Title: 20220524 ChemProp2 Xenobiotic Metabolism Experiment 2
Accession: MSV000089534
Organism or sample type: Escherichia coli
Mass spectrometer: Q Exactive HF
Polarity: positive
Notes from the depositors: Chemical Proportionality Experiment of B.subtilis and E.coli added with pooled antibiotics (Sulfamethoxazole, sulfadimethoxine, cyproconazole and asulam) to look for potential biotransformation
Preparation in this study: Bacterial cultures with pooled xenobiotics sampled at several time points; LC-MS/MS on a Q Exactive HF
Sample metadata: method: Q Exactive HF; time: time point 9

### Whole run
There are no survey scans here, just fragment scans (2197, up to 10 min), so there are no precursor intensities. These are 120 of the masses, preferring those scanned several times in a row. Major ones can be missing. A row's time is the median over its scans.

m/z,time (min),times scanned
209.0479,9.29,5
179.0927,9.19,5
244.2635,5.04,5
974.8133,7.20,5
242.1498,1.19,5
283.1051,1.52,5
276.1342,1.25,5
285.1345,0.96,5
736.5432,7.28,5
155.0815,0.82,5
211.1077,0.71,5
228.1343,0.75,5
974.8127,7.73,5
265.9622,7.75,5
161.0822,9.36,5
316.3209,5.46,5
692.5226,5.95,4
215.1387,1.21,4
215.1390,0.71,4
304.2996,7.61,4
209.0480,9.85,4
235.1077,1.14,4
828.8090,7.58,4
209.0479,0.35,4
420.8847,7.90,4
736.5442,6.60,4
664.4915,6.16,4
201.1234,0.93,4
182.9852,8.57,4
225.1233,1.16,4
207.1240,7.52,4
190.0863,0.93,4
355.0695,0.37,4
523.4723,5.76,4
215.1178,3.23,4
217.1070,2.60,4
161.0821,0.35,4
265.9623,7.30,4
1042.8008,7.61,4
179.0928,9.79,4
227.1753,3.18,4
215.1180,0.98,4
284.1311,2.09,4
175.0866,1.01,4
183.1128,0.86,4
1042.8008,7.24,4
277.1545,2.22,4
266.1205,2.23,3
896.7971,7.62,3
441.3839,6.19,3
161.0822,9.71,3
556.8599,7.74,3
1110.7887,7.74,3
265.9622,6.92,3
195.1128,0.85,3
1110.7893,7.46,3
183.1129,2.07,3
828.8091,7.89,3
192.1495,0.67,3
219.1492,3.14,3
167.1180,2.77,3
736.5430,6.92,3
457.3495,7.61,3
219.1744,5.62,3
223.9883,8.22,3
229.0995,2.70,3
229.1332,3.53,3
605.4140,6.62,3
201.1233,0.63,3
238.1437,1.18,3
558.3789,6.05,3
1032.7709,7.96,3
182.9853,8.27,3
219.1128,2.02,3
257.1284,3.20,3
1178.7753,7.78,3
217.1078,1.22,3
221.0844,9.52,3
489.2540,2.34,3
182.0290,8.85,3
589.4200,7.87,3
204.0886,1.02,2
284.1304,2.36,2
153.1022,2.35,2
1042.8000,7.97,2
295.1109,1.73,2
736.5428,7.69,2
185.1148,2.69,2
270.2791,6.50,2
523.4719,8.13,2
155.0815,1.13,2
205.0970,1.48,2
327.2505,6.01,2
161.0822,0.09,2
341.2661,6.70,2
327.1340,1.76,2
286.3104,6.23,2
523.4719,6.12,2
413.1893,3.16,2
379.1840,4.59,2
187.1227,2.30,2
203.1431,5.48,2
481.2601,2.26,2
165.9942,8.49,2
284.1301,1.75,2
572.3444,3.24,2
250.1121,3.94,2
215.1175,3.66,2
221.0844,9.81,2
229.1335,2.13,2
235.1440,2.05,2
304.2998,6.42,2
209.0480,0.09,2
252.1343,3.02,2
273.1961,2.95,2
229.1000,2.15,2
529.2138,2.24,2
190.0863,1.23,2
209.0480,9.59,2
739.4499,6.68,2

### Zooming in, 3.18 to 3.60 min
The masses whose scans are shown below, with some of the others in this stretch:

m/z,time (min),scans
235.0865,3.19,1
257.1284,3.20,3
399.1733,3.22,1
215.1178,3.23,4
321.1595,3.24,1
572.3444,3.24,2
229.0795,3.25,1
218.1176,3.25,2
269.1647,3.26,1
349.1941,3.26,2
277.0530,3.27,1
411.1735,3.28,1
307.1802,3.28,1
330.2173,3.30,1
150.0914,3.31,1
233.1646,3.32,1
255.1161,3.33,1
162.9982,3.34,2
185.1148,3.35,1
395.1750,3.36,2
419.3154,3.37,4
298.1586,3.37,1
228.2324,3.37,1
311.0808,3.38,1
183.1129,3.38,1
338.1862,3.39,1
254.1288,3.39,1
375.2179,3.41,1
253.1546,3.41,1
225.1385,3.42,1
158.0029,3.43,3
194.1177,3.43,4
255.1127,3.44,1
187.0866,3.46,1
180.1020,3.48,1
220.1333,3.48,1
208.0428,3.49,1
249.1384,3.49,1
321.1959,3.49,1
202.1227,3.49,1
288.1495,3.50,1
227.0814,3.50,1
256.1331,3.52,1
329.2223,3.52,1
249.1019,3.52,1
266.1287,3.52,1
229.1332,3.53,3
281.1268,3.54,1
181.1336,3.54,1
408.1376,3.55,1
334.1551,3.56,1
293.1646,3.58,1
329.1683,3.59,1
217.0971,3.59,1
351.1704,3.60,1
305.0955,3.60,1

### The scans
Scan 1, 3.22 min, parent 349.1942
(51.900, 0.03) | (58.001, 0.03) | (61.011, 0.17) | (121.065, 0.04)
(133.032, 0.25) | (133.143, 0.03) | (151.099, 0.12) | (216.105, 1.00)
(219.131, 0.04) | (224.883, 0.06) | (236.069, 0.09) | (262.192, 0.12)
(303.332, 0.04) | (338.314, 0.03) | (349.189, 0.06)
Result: Ranked ion formulas (unconfirmed): C19H29N2O2S+ 0.20. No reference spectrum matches.

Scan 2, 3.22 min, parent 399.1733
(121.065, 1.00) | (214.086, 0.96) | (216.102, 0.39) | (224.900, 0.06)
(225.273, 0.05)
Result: Ranked ion formulas (unconfirmed): C22H27N2O3S+ 0.73. Top candidate: [M+H]+ of C22H26N2O3S. If C22H27N2O3S+: assigned ions: 216.102 C13H14NO2+, 214.086 C13H12NO2+, 121.065 C8H9O+. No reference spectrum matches.

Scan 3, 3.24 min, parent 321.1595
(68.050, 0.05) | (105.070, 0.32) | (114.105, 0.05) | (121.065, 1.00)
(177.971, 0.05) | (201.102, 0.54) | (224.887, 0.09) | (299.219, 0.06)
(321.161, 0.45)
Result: Composition C20H21N2O2+; not identified further.
Peaks: 321.161 = precursor | 201.102 = C12H13N2O+ | 121.065 = C8H9O+ | 105.070 = C8H9+ | 68.050 = C4H6N+

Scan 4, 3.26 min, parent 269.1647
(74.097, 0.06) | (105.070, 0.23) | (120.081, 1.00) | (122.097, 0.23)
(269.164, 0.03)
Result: Ion C17H21N2O+, likely [M+H]+ of C17H20N2O; structure open.
Peaks: 269.164 = precursor | 122.097 = C8H12N+ | 120.081 = C8H10N+ | 105.070 = C8H9+ | 74.097 = C4H12N+
Candidates for C17H20N2O [M+H]+, with the chance of each: 14% 2-amino-3-phenyl-N-(2-phenylethyl)propanamide, NC(Cc1ccccc1)C(=O)NCCc1ccccc1 (in silico) | 86% other

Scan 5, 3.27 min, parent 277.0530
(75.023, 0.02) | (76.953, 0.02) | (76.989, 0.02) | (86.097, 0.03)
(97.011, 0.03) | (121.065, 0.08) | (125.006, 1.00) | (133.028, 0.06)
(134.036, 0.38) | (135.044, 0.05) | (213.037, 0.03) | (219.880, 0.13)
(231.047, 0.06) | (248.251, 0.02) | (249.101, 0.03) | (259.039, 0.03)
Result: Ion C14H13O4S+, likely [M+H]+ of C14H12O4S; structure open.
Peaks: 231.047 = C13H11O2S+ loss of CH2O2 | 135.044 = C8H7O2+ | 134.036 = C8H6O2+• | 133.028 = C8H5O2+ | 125.006 = C6H5OS+ | 121.065 = C8H9O+

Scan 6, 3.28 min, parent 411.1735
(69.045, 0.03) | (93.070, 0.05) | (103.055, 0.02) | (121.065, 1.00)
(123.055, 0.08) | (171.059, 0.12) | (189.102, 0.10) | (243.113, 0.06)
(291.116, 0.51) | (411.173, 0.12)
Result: Tentative composition C23H27N2O3S+.
Peaks: 411.173 = precursor | 291.116 = C15H19N2O2S+ | 243.113 = C14H15N2O2+ | 189.102 = C11H13N2O+ | 171.059 = C7H11N2OS+ | 123.055 = C6H7N2O+ | 121.065 = C8H9O+ | 93.070 = C7H9+
Candidates for C23H27N2O3S [M]+, with the chance of each: 14% CSCCC(=O)c1n(CCc2ccc(O)cc2)cc[n+]1CCc1ccc(O)cc1 (in silico) | 86% other

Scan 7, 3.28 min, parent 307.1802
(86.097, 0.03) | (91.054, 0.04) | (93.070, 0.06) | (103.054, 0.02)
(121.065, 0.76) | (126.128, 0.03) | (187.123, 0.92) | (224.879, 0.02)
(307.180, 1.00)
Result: Composition C20H23N2O+; not identified further.
Peaks: 307.180 = precursor | 187.123 = C12H15N2+ | 121.065 = C8H9O+ | 93.070 = C7H9+ | 91.054 = C7H7+

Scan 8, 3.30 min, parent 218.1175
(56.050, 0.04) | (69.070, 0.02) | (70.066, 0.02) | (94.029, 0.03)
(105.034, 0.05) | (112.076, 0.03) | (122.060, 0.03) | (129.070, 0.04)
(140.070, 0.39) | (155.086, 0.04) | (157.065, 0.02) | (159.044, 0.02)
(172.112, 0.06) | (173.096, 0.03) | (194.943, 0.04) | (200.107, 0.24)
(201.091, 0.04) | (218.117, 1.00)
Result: Ion C13H16NO2+, likely [M+H]+ of C13H15NO2; structure open.
Peaks: 218.117 = precursor | 201.091 = C13H13O2+ loss of NH3 | 200.107 = C13H14NO+ loss of H2O | 173.096 = C12H13O+ loss of CH3NO | 172.112 = C12H14N+ loss of CH2O2 | 159.044 = C10H7O2+ loss of C3H9N | 157.065 = C11H9O+ loss of C2H7NO | 155.086 = C12H11+ loss of CH5NO2 | 140.070 = C7H10NO2+ loss of C6H6 | 129.070 = C10H9+ loss of C3H7NO2 | 122.060 = C7H8NO+ loss of C6H8O | 112.076 = C6H10NO+ | 105.034 = C7H5O+ | 94.029 = C5H4NO+ | 70.066 = C4H8N+ | 69.070 = C5H9+ | 56.050 = C3H6N+
Candidates for C13H15NO2 [M+H]+, with the chance of each: 35% 3-benzoylazepan-2-one, O=C1NCCCCC1C(=O)c1ccccc1 | 4% 3-phenacylpiperidin-2-one, O=C(CC1CCCNC1=O)c1ccccc1 (in silico) | 61% other

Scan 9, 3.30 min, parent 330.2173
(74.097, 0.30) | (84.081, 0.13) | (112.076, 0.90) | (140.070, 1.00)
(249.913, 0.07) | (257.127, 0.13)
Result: Tentative composition C19H28N3O2+.
Peaks: 140.070 = C7H10NO2+ | 112.076 = C6H10NO+ | 84.081 = C5H10N+ | 74.097 = C4H12N+
Candidates for C19H27N3O2 [M+H]+, with the chance of each: 13% O=C(CN1CCCCC1=O)NCC(c1ccccc1)N1CCCC1 | 87% other

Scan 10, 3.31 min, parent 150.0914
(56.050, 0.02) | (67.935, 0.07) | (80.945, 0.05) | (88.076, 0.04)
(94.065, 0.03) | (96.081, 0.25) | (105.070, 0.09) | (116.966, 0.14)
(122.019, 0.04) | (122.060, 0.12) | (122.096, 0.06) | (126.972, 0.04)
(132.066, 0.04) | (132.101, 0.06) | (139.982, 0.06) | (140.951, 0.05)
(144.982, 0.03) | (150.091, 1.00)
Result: Tentative composition C9H12NO+.

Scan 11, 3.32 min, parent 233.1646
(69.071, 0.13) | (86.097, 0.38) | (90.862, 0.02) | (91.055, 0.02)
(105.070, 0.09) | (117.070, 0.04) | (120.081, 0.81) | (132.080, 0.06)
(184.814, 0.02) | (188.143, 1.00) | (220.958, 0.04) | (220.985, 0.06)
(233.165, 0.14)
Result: Composition C14H21N2O+; not identified further. Class: Carboxylic acids and derivatives.
Peaks: 233.165 = precursor | 188.143 = C13H18N+ loss of CH3NO | 132.080 = C9H10N+ | 120.081 = C8H10N+ | 117.070 = C9H9+ | 105.070 = C8H9+ | 86.097 = C5H12N+ | 69.071 = C5H9+

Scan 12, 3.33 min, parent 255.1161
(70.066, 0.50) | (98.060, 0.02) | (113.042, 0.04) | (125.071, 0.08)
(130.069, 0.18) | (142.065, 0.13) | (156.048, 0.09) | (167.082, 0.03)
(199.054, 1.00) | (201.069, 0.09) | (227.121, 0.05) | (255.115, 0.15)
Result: Composition C12H19N2O2S+; not identified further. Class: Carboxylic acids and derivatives.
Peaks: 255.115 = precursor | 227.121 = C11H19N2OS+ loss of CO | 201.069 = C8H13N2O2S+ loss of C4H6 | 199.054 = C8H11N2O2S+ loss of C4H8 | 156.048 = C7H10NOS+ loss of C5H9NO | 142.065 = C10H8N+ | 130.069 = C6H12NS+ | 125.071 = C6H9N2O+ | 70.066 = C4H8N+

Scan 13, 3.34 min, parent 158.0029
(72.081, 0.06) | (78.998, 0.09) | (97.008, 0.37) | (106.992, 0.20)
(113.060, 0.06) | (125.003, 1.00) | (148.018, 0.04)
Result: No confident formula. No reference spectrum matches.

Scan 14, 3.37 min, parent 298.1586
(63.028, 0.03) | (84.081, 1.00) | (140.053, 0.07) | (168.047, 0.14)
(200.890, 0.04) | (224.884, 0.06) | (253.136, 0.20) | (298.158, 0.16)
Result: Small ions: 84.081 C5H10N+. Ranked ion formulas (unconfirmed): C14H24N3O2S+ 0.42; C22H20N+ 0.29. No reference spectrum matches.

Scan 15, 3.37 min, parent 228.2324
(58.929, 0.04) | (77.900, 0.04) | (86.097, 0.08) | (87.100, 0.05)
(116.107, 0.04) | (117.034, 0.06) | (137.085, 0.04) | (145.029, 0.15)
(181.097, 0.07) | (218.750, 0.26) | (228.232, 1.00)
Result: Tentative composition C14H30NO+. A better scan would help confirm this.

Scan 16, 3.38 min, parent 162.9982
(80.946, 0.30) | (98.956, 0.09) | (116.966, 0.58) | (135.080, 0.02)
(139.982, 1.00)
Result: Reads as inorganic or metal-containing ion.

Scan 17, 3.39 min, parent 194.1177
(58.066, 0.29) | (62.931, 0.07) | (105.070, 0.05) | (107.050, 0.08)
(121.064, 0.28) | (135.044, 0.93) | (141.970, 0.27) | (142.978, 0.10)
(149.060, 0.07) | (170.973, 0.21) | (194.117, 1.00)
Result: [M]+ of C11H16NO2; best candidate, uncertain: (4-carboxyphenyl)methyl-trimethylazanium, C[N+](C)(C)Cc1ccc(C(=O)O)cc1.
Peaks: 194.117 = precursor | 149.060 = C9H9O2+ loss of C2H7N | 135.044 = C8H7O2+ loss of C3H9N | 121.064 = C8H9O+ loss of C3H7NO | 107.050 = C7H7O+ loss of C4H9NO | 105.070 = C8H9+ loss of C3H7NO2 | 58.066 = C3H8N+
Candidates for C11H16NO2 [M]+, with the chance of each: 52% (4-carboxyphenyl)methyl-trimethylazanium, C[N+](C)(C)Cc1ccc(C(=O)O)cc1 | 6% (3-carboxyphenyl)methyl-trimethylazanium, C[N+](C)(C)Cc1cccc(C(=O)O)c1 | 42% other

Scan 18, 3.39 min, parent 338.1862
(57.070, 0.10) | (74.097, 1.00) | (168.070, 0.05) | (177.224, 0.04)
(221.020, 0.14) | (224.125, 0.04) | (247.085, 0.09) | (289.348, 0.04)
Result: Tentative composition C20H24N3O2+.
Peaks: 74.097 = C4H12N+ | 57.070 = C4H9+
Candidates for C20H23N3O2 [M+H]+, with the chance of each: 14% CCN(CC)Cc1cc(N=CC2C(=O)Nc3ccccc32)ccc1O | 86% other

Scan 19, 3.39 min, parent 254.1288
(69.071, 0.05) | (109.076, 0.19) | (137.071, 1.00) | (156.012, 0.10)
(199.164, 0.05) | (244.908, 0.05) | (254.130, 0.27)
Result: Tentative composition C15H16N3O+.
Peaks: 254.130 = precursor | 137.071 = C7H9N2O+ | 109.076 = C6H9N2+ | 69.071 = C5H9+

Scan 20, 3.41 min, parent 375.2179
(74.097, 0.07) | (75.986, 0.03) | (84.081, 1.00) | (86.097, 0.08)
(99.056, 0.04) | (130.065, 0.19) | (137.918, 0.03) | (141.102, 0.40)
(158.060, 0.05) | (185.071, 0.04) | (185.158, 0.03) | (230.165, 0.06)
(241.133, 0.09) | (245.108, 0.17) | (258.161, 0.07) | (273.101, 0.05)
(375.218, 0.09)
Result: Ion C23H27N4O+, likely [M+H]+ of C23H26N4O; structure open.
Peaks: 375.218 = precursor | 258.161 = C15H20N3O+ | 245.108 = C17H13N2+ | 241.133 = C15H17N2O+ | 230.165 = C14H20N3+ | 185.071 = C11H9N2O+ | 158.060 = C10H8NO+ | 141.102 = C7H13N2O+ | 130.065 = C9H8N+ | 86.097 = C5H12N+ | 84.081 = C5H10N+ | 74.097 = C4H12N+
Candidates for C23H26N4O [M+H]+, with the chance of each: 12% NCCCCCNC(=O)C(c1c[nH]c2ccccc12)c1c[nH]c2ccccc12 (in silico) | 88% other

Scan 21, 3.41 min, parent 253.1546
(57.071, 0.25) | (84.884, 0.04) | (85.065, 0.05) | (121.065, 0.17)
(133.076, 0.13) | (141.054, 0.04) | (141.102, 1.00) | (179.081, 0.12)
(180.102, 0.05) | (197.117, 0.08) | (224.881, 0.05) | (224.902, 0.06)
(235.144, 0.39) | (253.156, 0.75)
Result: Ion C13H21N2O3+, likely [M+H]+ of C13H20N2O3; structure open.
Peaks: 253.156 = precursor | 235.144 = C13H19N2O2+ loss of H2O | 197.117 = C11H17O3+ loss of C2H4N2 | 180.102 = C10H14NO2+ loss of C3H7NO | 141.102 = C7H13N2O+ | 133.076 = C8H9N2+ | 121.065 = C8H9O+ | 85.065 = C5H9O+ | 57.071 = C4H9+
Candidates for C13H20N2O3 [M+H]+, with the chance of each: 15% CC(C)(C)c1cc(NC(=O)C2CCOCC2)no1 (in silico) | 6% CC1C(=O)N(c2cc(C(C)(C)C)on2)C(O)C1C | 79% other

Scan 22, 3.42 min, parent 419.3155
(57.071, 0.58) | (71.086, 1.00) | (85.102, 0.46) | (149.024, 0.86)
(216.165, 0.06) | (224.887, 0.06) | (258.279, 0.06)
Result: Ion C26H43O4+, likely [M+H]+ of C26H42O4; structure open. Class: Benzene and substituted derivatives.
Peaks: 149.024 = C8H5O3+ | 85.102 = C6H13+ | 71.086 = C5H11+ | 57.071 = C4H9+

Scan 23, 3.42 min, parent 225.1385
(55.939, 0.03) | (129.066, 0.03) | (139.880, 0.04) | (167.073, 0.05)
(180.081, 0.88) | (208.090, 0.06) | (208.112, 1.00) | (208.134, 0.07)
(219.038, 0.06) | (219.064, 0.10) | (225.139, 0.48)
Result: Ion C15H17N2+, likely [M+H]+ of C15H16N2; structure open. Class: Indoles and derivatives.
Peaks: 225.139 = precursor | 208.112 = C15H14N+ loss of NH3 | 180.081 = C13H10N+ loss of C2H7N
Candidates for C15H16N2 [M+H]+, with the chance of each: 6% 3-carbazol-9-ylpropan-1-amine, NCCCn1c2ccccc2c2ccccc21 | 4% 3-(9H-carbazol-1-yl)propan-1-amine, NCCCc1cccc2c1[nH]c1ccccc12 (in silico) | 3% 3-(9H-carbazol-2-yl)propan-1-amine, NCCCc1ccc2c(c1)[nH]c1ccccc12 (in silico) | 87% other

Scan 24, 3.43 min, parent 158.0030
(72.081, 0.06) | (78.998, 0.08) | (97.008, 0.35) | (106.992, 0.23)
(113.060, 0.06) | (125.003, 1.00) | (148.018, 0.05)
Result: No confident formula. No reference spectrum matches.

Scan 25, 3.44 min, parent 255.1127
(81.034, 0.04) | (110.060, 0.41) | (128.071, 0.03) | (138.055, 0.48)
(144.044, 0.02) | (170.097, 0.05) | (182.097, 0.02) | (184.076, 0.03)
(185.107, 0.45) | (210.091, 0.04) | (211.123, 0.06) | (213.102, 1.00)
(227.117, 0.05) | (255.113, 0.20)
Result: Composition C15H15N2O2+; not identified further.
Peaks: 255.113 = precursor | 227.117 = C14H15N2O+ loss of CO | 213.102 = C13H13N2O+ loss of C2H2O | 211.123 = C14H15N2+ loss of CO2 | 210.091 = C14H12NO+ loss of CH3NO | 185.107 = C12H13N2+ loss of C3H2O2 | 170.097 = C12H12N+ loss of C3H3NO2 | 138.055 = C7H8NO2+ | 110.060 = C6H8NO+ | 81.034 = C5H5O+
Candidates for C15H14N2O2 [M+H]+, with the chance of each: 25% 3-[2-(1H-indol-3-yl)-2-oxoethylidene]piperidin-2-one, O=C1NCCCC1=CC(=O)c1c[nH]c2ccccc12 | 75% other

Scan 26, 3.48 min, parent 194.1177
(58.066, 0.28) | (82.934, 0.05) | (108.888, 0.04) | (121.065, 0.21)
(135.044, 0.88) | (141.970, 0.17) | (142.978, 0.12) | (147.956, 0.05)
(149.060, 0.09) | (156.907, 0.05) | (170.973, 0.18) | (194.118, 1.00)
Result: Composition C11H16NO2+; not identified further. A better scan would help confirm this.
Peaks: 194.118 = precursor | 149.060 = C9H9O2+ loss of C2H7N | 135.044 = C8H7O2+ loss of C3H9N | 121.065 = C8H9O+ loss of C3H7NO | 58.066 = C3H8N+

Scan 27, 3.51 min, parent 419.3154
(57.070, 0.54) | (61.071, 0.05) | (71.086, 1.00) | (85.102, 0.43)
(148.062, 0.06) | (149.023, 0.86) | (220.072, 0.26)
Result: Ion C26H43O4+, likely [M+H]+ of C26H42O4; structure open.
Peaks: 149.023 = C8H5O3+ | 85.102 = C6H13+ | 71.086 = C5H11+ | 57.070 = C4H9+

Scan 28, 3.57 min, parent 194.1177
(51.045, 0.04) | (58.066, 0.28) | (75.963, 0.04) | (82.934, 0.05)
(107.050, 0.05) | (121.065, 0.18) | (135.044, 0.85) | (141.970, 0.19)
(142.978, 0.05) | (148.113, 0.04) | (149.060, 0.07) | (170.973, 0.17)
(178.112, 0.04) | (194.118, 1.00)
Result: [M]+ of C11H16NO2; best candidate, uncertain: (4-carboxyphenyl)methyl-trimethylazanium, C[N+](C)(C)Cc1ccc(C(=O)O)cc1.
Peaks: 194.118 = precursor | 149.060 = C9H9O2+ loss of C2H7N | 148.113 = C10H14N+ loss of CH2O2 | 135.044 = C8H7O2+ loss of C3H9N | 121.065 = C8H9O+ loss of C3H7NO | 107.050 = C7H7O+ loss of C4H9NO | 58.066 = C3H8N+
Candidates for C11H16NO2 [M]+, with the chance of each: 53% (4-carboxyphenyl)methyl-trimethylazanium, C[N+](C)(C)Cc1ccc(C(=O)O)cc1 | 6% (3-carboxyphenyl)methyl-trimethylazanium, C[N+](C)(C)Cc1cccc(C(=O)O)c1 | 41% other

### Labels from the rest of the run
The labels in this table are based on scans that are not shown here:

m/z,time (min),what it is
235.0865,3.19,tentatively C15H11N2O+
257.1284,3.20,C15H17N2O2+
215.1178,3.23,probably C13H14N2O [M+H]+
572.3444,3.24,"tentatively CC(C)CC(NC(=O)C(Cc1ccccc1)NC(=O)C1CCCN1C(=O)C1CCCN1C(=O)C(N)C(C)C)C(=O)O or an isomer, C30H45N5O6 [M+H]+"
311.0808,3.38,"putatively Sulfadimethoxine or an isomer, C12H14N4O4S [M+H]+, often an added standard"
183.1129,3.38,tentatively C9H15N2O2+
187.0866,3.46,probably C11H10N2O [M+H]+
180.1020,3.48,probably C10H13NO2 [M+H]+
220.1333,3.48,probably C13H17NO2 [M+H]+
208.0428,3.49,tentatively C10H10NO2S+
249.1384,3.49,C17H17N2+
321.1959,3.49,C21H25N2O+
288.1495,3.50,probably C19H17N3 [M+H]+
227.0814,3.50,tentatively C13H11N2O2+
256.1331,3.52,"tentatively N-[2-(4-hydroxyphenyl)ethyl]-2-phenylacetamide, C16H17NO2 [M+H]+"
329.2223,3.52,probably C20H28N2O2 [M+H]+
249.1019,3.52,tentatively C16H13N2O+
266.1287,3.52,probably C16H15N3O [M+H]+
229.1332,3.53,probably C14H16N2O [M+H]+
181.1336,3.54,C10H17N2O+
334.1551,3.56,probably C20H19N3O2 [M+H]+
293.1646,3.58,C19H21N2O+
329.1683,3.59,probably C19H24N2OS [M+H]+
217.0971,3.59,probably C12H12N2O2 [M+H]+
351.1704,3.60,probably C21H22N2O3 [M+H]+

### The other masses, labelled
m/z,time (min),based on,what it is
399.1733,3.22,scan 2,unknown
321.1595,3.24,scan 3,C20H21N2O2+
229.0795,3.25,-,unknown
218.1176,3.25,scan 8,probably C13H15NO2 [M+H]+
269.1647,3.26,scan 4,probably C17H20N2O [M+H]+
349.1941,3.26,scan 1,unknown
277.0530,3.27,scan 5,probably C14H12O4S [M+H]+
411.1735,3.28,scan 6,tentatively C23H27N2O3S+
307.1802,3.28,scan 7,C20H23N2O+
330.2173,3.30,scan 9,tentatively C19H28N3O2+
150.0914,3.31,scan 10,tentatively C9H12NO+
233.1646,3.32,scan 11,C14H21N2O+
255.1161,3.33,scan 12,C12H19N2O2S+
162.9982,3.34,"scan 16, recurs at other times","probably an inorganic or metal-containing ion (perhaps background, or a peak's tail)"
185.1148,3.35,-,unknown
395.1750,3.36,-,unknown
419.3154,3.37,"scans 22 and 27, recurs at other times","probably C26H42O4 [M+H]+ (perhaps background, or a peak's tail)"
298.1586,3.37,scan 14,unknown
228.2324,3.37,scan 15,tentatively C14H30NO+
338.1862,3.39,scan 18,tentatively C20H24N3O2+
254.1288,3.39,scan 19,tentatively C15H16N3O+
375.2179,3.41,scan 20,probably C23H26N4O [M+H]+
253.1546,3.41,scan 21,probably C13H20N2O3 [M+H]+
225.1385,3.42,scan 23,probably C15H16N2 [M+H]+
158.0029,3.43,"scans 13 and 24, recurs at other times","unknown (perhaps background, or a peak's tail)"
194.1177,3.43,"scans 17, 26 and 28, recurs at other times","tentatively (4-carboxyphenyl)methyl-trimethylazanium, C11H16NO2 [M]+, usually a lab contaminant (perhaps background, or a peak's tail)"
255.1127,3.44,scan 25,C15H15N2O2+
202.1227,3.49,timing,probably [M+H-H2O]+ of the molecule that gives 220.1333 (C13H17NO2)
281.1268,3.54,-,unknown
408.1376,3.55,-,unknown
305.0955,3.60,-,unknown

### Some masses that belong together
- At 3.48 min, 2 masses probably come from one molecule, C13H17NO2: 220.1333 [M+H]+ and 202.1227 [M+H-H2O]+.